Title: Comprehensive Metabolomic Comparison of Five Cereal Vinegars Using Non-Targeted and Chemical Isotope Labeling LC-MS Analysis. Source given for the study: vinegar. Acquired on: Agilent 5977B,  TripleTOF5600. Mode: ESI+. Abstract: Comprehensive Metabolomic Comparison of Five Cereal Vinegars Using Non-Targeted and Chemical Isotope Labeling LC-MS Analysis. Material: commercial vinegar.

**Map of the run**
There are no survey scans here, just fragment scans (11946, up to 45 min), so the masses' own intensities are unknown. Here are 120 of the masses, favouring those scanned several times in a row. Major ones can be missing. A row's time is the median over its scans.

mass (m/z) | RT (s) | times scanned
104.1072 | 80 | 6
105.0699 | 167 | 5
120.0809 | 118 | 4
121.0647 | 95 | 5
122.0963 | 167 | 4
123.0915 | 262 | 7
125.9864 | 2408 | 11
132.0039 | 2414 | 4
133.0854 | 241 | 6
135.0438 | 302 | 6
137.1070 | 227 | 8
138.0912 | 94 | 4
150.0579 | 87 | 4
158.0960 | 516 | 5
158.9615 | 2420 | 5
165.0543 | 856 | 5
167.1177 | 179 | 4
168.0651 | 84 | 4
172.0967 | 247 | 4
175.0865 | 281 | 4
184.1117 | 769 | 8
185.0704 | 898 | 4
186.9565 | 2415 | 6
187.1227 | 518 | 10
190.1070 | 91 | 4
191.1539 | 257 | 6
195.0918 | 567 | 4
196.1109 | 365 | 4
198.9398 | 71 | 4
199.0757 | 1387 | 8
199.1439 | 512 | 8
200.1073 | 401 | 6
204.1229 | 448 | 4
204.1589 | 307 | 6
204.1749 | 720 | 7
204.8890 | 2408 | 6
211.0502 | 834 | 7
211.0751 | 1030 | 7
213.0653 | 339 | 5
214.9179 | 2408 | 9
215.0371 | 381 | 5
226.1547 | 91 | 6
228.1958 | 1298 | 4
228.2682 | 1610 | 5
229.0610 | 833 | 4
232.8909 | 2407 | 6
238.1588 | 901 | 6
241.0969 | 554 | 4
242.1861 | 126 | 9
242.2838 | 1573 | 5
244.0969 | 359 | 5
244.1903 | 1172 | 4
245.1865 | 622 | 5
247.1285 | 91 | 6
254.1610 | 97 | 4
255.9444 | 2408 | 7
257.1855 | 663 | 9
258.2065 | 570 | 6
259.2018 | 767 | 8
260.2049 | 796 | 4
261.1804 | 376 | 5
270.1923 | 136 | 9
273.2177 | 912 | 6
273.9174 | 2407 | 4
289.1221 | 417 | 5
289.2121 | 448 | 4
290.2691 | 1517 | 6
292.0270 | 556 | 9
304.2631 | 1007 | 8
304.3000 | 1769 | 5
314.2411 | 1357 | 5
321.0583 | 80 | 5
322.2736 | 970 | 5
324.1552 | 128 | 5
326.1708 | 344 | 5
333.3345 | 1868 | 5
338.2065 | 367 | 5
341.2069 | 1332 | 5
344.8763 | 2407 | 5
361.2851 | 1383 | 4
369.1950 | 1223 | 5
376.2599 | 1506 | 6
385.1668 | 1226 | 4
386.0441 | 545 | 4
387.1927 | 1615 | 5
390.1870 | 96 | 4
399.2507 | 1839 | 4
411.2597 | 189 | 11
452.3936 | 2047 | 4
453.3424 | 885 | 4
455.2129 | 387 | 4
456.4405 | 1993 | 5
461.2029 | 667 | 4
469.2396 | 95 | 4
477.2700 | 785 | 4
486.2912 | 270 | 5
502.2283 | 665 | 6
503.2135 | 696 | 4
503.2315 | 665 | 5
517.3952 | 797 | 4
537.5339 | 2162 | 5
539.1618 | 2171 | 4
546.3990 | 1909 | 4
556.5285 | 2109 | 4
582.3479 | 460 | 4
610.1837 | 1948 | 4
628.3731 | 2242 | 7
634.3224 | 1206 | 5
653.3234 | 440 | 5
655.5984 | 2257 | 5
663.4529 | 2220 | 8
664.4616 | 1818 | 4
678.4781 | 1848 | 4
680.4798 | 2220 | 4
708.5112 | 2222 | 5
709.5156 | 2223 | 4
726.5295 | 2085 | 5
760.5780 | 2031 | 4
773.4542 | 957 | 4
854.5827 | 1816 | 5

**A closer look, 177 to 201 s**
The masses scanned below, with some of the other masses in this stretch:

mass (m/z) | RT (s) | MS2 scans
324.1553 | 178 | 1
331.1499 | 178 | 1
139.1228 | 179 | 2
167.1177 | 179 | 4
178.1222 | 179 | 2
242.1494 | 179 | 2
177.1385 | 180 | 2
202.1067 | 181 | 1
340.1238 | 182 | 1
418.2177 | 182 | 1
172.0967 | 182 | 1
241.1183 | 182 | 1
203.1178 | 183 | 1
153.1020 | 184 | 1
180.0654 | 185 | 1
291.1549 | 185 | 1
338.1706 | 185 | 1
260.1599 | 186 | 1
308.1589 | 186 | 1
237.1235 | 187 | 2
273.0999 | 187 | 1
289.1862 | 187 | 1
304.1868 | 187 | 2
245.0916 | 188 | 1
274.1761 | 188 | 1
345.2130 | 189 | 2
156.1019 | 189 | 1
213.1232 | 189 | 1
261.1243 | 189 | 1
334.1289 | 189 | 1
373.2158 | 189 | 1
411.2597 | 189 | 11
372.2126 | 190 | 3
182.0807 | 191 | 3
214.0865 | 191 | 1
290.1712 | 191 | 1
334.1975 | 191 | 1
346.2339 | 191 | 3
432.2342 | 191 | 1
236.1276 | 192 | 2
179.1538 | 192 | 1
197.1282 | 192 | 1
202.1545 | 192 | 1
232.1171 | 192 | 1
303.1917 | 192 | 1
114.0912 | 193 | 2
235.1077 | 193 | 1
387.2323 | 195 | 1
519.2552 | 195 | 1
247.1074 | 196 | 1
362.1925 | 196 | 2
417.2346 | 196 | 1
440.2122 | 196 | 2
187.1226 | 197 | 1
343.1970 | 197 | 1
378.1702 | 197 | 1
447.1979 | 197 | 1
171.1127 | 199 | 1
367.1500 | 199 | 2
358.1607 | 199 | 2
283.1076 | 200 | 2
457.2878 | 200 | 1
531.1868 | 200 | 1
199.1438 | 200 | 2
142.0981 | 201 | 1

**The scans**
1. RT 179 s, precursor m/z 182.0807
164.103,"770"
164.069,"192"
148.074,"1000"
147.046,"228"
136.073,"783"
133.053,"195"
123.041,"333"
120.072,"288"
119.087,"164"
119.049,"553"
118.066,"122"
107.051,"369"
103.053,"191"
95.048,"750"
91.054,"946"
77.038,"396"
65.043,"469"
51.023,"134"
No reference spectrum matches. No formula scored well. Losses from the precursor: CH2O2 + H2O to 118.066. Small ions: 118.066 C8H8N+, 91.054 C7H7+, 51.023 C4H3+. Commonly read as 91.054 (benzyl or tropylium), though other structures fit.

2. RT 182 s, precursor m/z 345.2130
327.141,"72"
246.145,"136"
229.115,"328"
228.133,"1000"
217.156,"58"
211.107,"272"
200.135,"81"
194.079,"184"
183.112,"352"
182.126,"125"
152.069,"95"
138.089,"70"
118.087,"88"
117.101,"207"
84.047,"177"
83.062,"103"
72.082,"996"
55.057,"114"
Ion formula C15H29N4O5+; adduct and structure open. A better scan would help confirm this.

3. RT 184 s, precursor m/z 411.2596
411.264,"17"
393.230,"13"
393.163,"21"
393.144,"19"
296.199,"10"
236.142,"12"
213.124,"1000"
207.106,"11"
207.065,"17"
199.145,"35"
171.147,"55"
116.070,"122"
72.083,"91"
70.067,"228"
Likely CC(C)C(N)C(=O)NC(C(=O)N1CCCC1C(=O)N1CCCC1C(=O)O)C(C)C or a close isomer (C20H34N4O5, [M+H]+). Estimated probability 0.75. Class: Polypeptides.
Peak assignments: 116.070 C5H10NO2+ | 213.124 C10H17N2O3+ loss of C10H18N2O2 | 411.264 C20H35N4O5+ precursor

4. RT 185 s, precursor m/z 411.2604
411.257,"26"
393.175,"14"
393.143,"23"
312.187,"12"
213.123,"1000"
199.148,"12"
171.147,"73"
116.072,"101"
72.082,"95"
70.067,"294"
Ion formula probably C20H35N4O5+. The call may need more than this one scan. Estimated probability 0.72.
Peak assignments: 116.072 C5H10NO2+ | 213.123 C10H17N2O3+ loss of C10H18N2O2 | 411.257 C20H35N4O5+ precursor
Ranked candidates for C20H34N4O5 [M+H]+: CC(C)C(N)C(=O)NC(C(=O)N1CCCC1C(=O)N1CCCC1C(=O)O)C(C)C, p=0.39 | not listed, p=0.61

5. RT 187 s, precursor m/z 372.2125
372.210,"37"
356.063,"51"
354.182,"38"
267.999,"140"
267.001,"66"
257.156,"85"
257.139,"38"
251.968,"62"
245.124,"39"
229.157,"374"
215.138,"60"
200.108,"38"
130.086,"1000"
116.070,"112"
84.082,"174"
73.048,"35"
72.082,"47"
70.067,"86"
Likely formula C17H29N3O6 ([M+H]+, ion C17H30N3O6+). Estimated probability 0.93. Class: Carboxylic acids and derivatives.
Peak assignments: 84.082 C5H10N+ | 116.070 C5H10NO2+ | 130.086 C6H12NO2+ | 229.157 C11H21N2O3+ loss of C6H9NO3 | 372.210 C17H30N3O6+ precursor

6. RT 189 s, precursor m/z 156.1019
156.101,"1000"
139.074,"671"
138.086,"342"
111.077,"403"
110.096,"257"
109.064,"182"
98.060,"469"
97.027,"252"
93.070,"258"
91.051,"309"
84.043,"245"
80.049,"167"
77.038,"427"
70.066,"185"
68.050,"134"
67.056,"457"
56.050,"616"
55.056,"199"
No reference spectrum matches. No formula scored well. Small ions: 93.070 C7H9+, 80.049 C5H6N+, 70.066 C4H8N+, 68.050 C4H6N+, 56.050 C3H6N+. Commonly read as 70.066 (proline immonium), though other structures fit.

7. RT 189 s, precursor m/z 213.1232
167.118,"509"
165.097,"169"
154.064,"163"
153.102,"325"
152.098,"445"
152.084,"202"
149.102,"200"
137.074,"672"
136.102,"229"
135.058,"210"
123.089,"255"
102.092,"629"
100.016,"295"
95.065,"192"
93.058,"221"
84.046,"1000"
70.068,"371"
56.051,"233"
Likely formula C10H16N2O3 ([M+H]+, ion C10H17N2O3+). Much of the strong signal is not assigned to this ion.

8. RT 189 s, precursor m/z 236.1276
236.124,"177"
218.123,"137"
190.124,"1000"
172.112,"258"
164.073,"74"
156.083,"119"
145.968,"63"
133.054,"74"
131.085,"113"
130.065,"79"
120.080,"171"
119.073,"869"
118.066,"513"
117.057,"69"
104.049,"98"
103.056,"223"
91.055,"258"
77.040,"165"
Likely formula C13H17NO3 ([M+H]+, ion C13H18NO3+). Estimated probability 0.91. Class: Carboxylic acids and derivatives.
Peak assignments: 77.040 C6H5+ loss of C7H13NO3 | 91.055 C7H7+ loss of C6H11NO3 | 104.049 C7H6N+ loss of C6H12O3 | 118.066 C8H8N+ loss of C5H10O3 | 119.073 C8H9N+• | 120.080 C8H10N+ loss of C5H8O3 | 130.065 C9H8N+ loss of C4H10O3 | 131.085 C10H11+ loss of C3H7NO3 | 172.112 C12H14N+ loss of CH2O2 + H2O | 190.124 C12H16NO+ loss of CH2O2
Ranked candidates for C13H17NO3 [M+H]+: CC(=O)C(C)NC(Cc1ccccc1)C(=O)O (in silico), p=0.19 | not listed, p=0.81

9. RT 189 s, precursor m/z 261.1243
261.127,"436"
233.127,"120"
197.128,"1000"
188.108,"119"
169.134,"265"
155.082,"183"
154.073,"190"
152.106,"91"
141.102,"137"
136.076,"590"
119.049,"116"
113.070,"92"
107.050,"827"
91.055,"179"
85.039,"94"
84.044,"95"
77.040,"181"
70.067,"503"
Tentative: cyclo(tyrosyl-prolyl) (C14H16N2O3, [M+H]+), O=C1C(Cc2ccc(O)cc2)N=C(O)C2CCCN12, or a close isomer.
Peak assignments: 84.044 C4H6NO+ loss of C10H11NO2 | 85.039 C3H5N2O+ loss of C11H12O2 | 91.055 C7H7+ loss of C7H10N2O3 | 107.050 C7H7O+ loss of C7H10N2O2 | 113.070 C5H9N2O+ loss of C9H8O2 | 119.049 C8H7O+ loss of C6H10N2O2 | 136.076 C8H10NO+ loss of C6H7NO2 | 141.102 C7H13N2O+ loss of C7H4O2 | 152.106 C9H14NO+ loss of C5H3NO2 | 154.073 C7H10N2O2+• | 155.082 C7H11N2O2+ loss of C7H6O | 261.127 C14H17N2O3+ precursor

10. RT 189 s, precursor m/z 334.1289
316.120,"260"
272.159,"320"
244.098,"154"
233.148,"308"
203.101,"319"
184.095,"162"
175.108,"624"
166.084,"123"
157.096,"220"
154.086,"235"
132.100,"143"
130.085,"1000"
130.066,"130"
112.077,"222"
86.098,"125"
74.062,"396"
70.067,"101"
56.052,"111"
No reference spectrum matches. No formula scored well. Losses from the precursor: H2O to 316.120. Small ions: 130.066 C9H8N+, 112.077 C6H10NO+.

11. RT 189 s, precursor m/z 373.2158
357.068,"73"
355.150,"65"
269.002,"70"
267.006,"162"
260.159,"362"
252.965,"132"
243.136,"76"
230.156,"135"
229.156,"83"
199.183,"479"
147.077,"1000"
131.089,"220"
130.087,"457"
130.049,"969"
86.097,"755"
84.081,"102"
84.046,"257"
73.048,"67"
Likely formula C17H29N3O6 ([M+H]+, ion C17H30N3O6+). Estimated probability 0.86. Class: Carboxylic acids and derivatives. What was isolated is the M+1 isotope of that ion.

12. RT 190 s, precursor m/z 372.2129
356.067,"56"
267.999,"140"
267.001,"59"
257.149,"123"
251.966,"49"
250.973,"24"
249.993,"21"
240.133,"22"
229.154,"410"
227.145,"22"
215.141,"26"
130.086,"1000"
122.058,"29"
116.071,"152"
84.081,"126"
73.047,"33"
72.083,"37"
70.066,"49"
Likely formula C17H29N3O6 ([M+H]+, ion C17H30N3O6+). Estimated probability 0.95. Class: Carboxylic acids and derivatives.
Peak assignments: 70.066 C4H8N+ | 84.081 C5H10N+ | 116.071 C5H10NO2+ | 130.086 C6H12NO2+ | 229.154 C11H21N2O3+ loss of C6H9NO3 | 257.149 C12H21N2O4+ loss of C5H9NO2

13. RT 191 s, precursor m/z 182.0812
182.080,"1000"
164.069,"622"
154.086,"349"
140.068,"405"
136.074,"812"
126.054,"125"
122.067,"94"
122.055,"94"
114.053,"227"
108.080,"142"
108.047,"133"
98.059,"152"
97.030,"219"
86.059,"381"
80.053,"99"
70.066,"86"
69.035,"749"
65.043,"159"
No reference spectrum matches. No formula scored well. Losses from the precursor: CO to 154.086. Small ions: 97.030 C5H5O2+, 86.059 C4H8NO+, 70.066 C4H8N+, 69.035 C4H5O+.

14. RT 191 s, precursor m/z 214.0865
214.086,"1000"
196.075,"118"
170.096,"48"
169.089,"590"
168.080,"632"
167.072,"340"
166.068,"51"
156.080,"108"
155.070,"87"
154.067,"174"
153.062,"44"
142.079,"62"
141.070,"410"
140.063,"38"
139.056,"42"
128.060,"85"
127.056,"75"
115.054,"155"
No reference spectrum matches. No formula scored well. Losses from the precursor: C2H4O2 to 154.067. Small ions: 141.070 C11H9+, 115.054 C9H7+.

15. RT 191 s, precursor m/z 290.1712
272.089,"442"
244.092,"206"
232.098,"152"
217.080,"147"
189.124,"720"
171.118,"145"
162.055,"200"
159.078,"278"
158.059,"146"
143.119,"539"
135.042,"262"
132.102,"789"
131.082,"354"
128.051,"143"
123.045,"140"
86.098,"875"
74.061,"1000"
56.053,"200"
Likely formula C12H23N3O5 ([M+H]+, ion C12H24N3O5+). Estimated probability 0.99.
Peak assignments: 86.098 C5H12N+ | 123.045 C7H7O2+ | 131.082 C5H11N2O2+ loss of C7H13NO3 | 132.102 C6H14NO2+ loss of C6H10N2O3 | 135.042 C6H5N3O+• | 143.119 C7H15N2O+ loss of C5H9NO4 | 162.055 C9H8NO2+ | 189.124 C8H17N2O3+ loss of C4H7NO2
Ranked candidates for C12H23N3O5 [M+H]+: Thr-Gly-Leu, CC(C)CC(NC(=O)CNC(=O)C(N)C(C)O)C(=O)O, p=0.08 | Thr-Gly-Ile, CCC(C)C(NC(=O)CNC(=O)C(N)C(C)O)C(=O)O, p=0.04 | not listed, p=0.88

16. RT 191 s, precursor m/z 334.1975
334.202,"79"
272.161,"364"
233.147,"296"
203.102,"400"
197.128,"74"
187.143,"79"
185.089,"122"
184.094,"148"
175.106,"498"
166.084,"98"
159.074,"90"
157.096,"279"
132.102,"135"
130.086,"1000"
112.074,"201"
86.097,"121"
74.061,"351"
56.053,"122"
[M+H]+ of C14H27N3O6; a weak lead is Thr-Thr-Leu, CC(C)CC(NC(=O)C(NC(=O)C(N)C(C)O)C(C)O)C(=O)O or something close to it. Estimated probability 0.51. Class: Polypeptides.
Peak assignments: 74.061 C3H8NO+ | 86.097 C5H12N+ | 130.086 C6H12NO2+ | 132.102 C6H14NO2+ | 184.094 C4H14N3O5+ loss of C10H14O | 197.128 C10H17N2O2+ loss of C4H11NO4 | 203.102 C8H15N2O4+ loss of C6H13NO2 | 272.161 C12H22N3O4+ loss of C2H6O2 | 334.202 C14H28N3O6+ precursor
Ranked candidates for C14H27N3O6 [M+H]+: Thr-Thr-Leu, CC(C)CC(NC(=O)C(NC(=O)C(N)C(C)O)C(C)O)C(=O)O, p=0.15 | Thr-Thr-Ile, CCC(C)C(NC(=O)C(NC(=O)C(N)C(C)O)C(C)O)C(=O)O, p=0.11 | not listed, p=0.74

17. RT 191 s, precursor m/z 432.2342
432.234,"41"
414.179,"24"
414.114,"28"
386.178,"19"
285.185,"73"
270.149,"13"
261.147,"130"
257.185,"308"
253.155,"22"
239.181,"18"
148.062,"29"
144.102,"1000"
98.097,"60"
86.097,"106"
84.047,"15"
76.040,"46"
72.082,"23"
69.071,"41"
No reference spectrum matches. Ranked ion formulas (unconfirmed): C19H34N3O8+ 0.09. Small ions: 98.097 C6H12N+, 86.097 C5H12N+.

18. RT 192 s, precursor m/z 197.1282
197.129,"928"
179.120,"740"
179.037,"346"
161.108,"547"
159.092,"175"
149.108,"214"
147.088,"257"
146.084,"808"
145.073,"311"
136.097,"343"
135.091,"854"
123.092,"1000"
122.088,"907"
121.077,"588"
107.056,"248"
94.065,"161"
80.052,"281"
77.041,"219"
Likely formula C10H16N2O2 ([M+H]+, ion C10H17N2O2+). Estimated probability 0.95.
Peak assignments: 94.065 C6H8N+ loss of C4H9NO2 | 121.077 C7H9N2+ loss of C3H8O2 | 123.092 C7H11N2+ loss of C3H6O2 | 135.091 C8H11N2+ loss of C2H6O2 | 146.084 C9H10N2+• | 149.108 C9H13N2+ loss of CH4O2 | 161.108 C10H13N2+ loss of 2 H2O | 179.120 C10H15N2O+ loss of H2O | 197.129 C10H17N2O2+ precursor

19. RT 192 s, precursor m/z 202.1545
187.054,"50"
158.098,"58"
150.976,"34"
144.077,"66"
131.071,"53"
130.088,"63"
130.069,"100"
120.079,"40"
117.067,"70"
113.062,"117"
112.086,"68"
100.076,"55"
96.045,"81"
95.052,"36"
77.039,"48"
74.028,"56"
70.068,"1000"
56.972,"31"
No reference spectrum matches. No formula scored well.

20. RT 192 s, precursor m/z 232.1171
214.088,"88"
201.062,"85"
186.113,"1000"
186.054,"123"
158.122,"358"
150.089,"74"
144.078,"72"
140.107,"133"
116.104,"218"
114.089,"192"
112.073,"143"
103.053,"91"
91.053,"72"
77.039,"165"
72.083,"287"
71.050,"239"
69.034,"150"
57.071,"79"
Likely formula C10H17NO5 ([M+H]+, ion C10H18NO5+). Estimated probability 0.79. Class: Carboxylic acids and derivatives.
Peak assignments: 57.071 C4H9+ loss of C6H9NO5 | 69.034 C4H5O+ loss of C6H13NO4 | 71.050 C4H7O+ loss of C6H11NO4 | 77.039 C6H5+ | 140.107 C8H14NO+ loss of C2H4O4 | 186.054 C8H10O5+• | 186.113 C9H16NO3+ loss of CH2O2

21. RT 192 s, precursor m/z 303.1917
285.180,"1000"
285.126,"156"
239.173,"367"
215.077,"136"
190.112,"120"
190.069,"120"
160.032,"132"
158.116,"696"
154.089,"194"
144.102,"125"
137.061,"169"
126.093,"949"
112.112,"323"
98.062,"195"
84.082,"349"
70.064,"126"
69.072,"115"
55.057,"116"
Likely formula C14H26N2O5 ([M+H]+, ion C14H27N2O5+). A better scan would help confirm this. Estimated probability 0.83.
Peak assignments: 112.112 C7H14N+ loss of C7H13NO5 | 126.093 C7H12NO+ loss of C7H15NO4 | 137.061 C8H9O2+ | 144.102 C7H14NO2+ loss of C7H13NO3 | 190.112 C11H14N2O+• | 285.180 C14H25N2O4+ loss of H2O

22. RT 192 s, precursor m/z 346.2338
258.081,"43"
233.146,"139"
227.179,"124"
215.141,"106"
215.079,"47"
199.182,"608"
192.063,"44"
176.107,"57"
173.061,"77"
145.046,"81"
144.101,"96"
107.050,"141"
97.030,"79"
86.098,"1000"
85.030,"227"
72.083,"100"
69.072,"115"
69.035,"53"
Likely formula C16H31N3O5 ([M+H]+, ion C16H32N3O5+). Estimated probability 0.93. Class: Polypeptides. A better scan would help confirm this.
Peak assignments: 86.098 C5H12N+ | 107.050 C7H7O+ | 173.061 C11H9O2+ | 176.107 C11H14NO+ | 199.182 C11H23N2O+ loss of C5H9NO4 | 215.141 C10H19N2O3+ loss of C6H13NO2

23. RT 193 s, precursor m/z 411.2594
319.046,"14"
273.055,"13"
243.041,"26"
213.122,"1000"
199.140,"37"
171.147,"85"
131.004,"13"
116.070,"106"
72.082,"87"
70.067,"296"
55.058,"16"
Ion formula probably C20H35N4O5+. The call may need more than this one scan.

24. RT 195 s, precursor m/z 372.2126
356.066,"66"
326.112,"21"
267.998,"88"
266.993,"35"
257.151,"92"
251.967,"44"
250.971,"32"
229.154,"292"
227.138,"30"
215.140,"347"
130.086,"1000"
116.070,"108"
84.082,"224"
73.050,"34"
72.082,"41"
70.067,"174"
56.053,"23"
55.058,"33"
Likely formula C17H29N3O6 ([M+H]+, ion C17H30N3O6+). Estimated probability 0.95. Class: Carboxylic acids and derivatives.
Peak assignments: 72.082 C4H10N+ | 130.086 C6H12NO2+ | 215.140 C10H19N2O3+ loss of C7H11NO3 | 229.154 C11H21N2O3+ loss of C6H9NO3 | 257.151 C12H21N2O4+ loss of C5H9NO2

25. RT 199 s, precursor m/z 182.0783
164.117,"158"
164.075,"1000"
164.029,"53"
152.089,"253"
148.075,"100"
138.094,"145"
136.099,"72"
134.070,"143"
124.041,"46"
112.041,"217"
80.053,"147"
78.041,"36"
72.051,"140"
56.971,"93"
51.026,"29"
Ion formula C7H13NNaO3+; adduct and structure open. Another ion of the same compound would help confirm this. Much of the strong signal is not assigned to this ion.

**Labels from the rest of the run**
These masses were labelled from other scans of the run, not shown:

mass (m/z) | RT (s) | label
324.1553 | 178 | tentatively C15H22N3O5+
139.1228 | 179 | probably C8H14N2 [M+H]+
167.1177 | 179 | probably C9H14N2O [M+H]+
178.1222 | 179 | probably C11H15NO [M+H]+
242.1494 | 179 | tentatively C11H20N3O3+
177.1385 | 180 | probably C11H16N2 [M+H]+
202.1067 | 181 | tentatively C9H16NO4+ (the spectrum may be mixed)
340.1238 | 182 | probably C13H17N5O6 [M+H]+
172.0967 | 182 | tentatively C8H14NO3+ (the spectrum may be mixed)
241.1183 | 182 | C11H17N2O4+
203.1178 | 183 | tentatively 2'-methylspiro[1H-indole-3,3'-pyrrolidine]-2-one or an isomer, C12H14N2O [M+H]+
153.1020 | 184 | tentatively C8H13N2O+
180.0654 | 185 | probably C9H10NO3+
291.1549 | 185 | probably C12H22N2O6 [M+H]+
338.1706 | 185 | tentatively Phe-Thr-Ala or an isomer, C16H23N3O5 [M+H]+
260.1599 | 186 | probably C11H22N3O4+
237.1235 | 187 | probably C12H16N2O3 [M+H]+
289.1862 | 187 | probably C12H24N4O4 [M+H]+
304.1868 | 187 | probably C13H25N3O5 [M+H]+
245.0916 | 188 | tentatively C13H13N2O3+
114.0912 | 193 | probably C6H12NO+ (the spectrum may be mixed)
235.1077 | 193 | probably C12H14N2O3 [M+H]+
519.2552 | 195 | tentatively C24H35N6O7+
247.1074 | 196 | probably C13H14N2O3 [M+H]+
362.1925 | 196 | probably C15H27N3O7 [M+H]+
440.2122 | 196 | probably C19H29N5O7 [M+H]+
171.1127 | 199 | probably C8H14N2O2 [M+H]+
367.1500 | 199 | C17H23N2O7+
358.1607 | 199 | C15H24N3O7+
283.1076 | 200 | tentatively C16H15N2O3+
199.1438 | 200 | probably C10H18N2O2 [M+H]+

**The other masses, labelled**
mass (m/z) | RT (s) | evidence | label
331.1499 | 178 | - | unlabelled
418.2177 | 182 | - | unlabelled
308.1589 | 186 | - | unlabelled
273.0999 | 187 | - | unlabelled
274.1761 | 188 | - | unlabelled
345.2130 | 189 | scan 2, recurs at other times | probably C15H29N4O5+ (perhaps background, or a peak's tail)
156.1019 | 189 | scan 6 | unlabelled
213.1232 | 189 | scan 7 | probably C10H16N2O3 [M+H]+ (the spectrum may be mixed)
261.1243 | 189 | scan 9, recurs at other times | tentatively cyclo(tyrosyl-prolyl) or an isomer, C14H16N2O3 [M+H]+ (perhaps background, or a peak's tail)
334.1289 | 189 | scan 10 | unlabelled
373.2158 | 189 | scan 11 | perhaps an isotope peak of C17H30N3O6+
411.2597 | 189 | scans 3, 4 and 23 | likely CC(C)C(N)C(=O)NC(C(=O)N1CCCC1C(=O)N1CCCC1C(=O)O)C(C)C or an isomer, C20H34N4O5 [M+H]+
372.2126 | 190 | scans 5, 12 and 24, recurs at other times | probably C17H29N3O6 [M+H]+ (perhaps background, or a peak's tail)
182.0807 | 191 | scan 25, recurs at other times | probably C7H13NNaO3+ (the spectrum may be mixed) (perhaps background, or a peak's tail)
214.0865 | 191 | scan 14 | unlabelled
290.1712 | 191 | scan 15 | probably C12H23N3O5 [M+H]+
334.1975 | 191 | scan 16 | tentatively Thr-Thr-Leu or an isomer, C14H27N3O6 [M+H]+
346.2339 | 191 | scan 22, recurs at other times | probably C16H31N3O5 [M+H]+ (perhaps background, or a peak's tail)
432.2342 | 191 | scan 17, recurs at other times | unlabelled (perhaps background, or a peak's tail)
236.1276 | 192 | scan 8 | probably C13H17NO3 [M+H]+
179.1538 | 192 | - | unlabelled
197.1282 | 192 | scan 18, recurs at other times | probably C10H16N2O2 [M+H]+ (perhaps background, or a peak's tail)
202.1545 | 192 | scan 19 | unlabelled
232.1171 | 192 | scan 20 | probably C10H17NO5 [M+H]+
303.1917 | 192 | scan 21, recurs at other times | probably C14H26N2O5 [M+H]+ (perhaps background, or a peak's tail)
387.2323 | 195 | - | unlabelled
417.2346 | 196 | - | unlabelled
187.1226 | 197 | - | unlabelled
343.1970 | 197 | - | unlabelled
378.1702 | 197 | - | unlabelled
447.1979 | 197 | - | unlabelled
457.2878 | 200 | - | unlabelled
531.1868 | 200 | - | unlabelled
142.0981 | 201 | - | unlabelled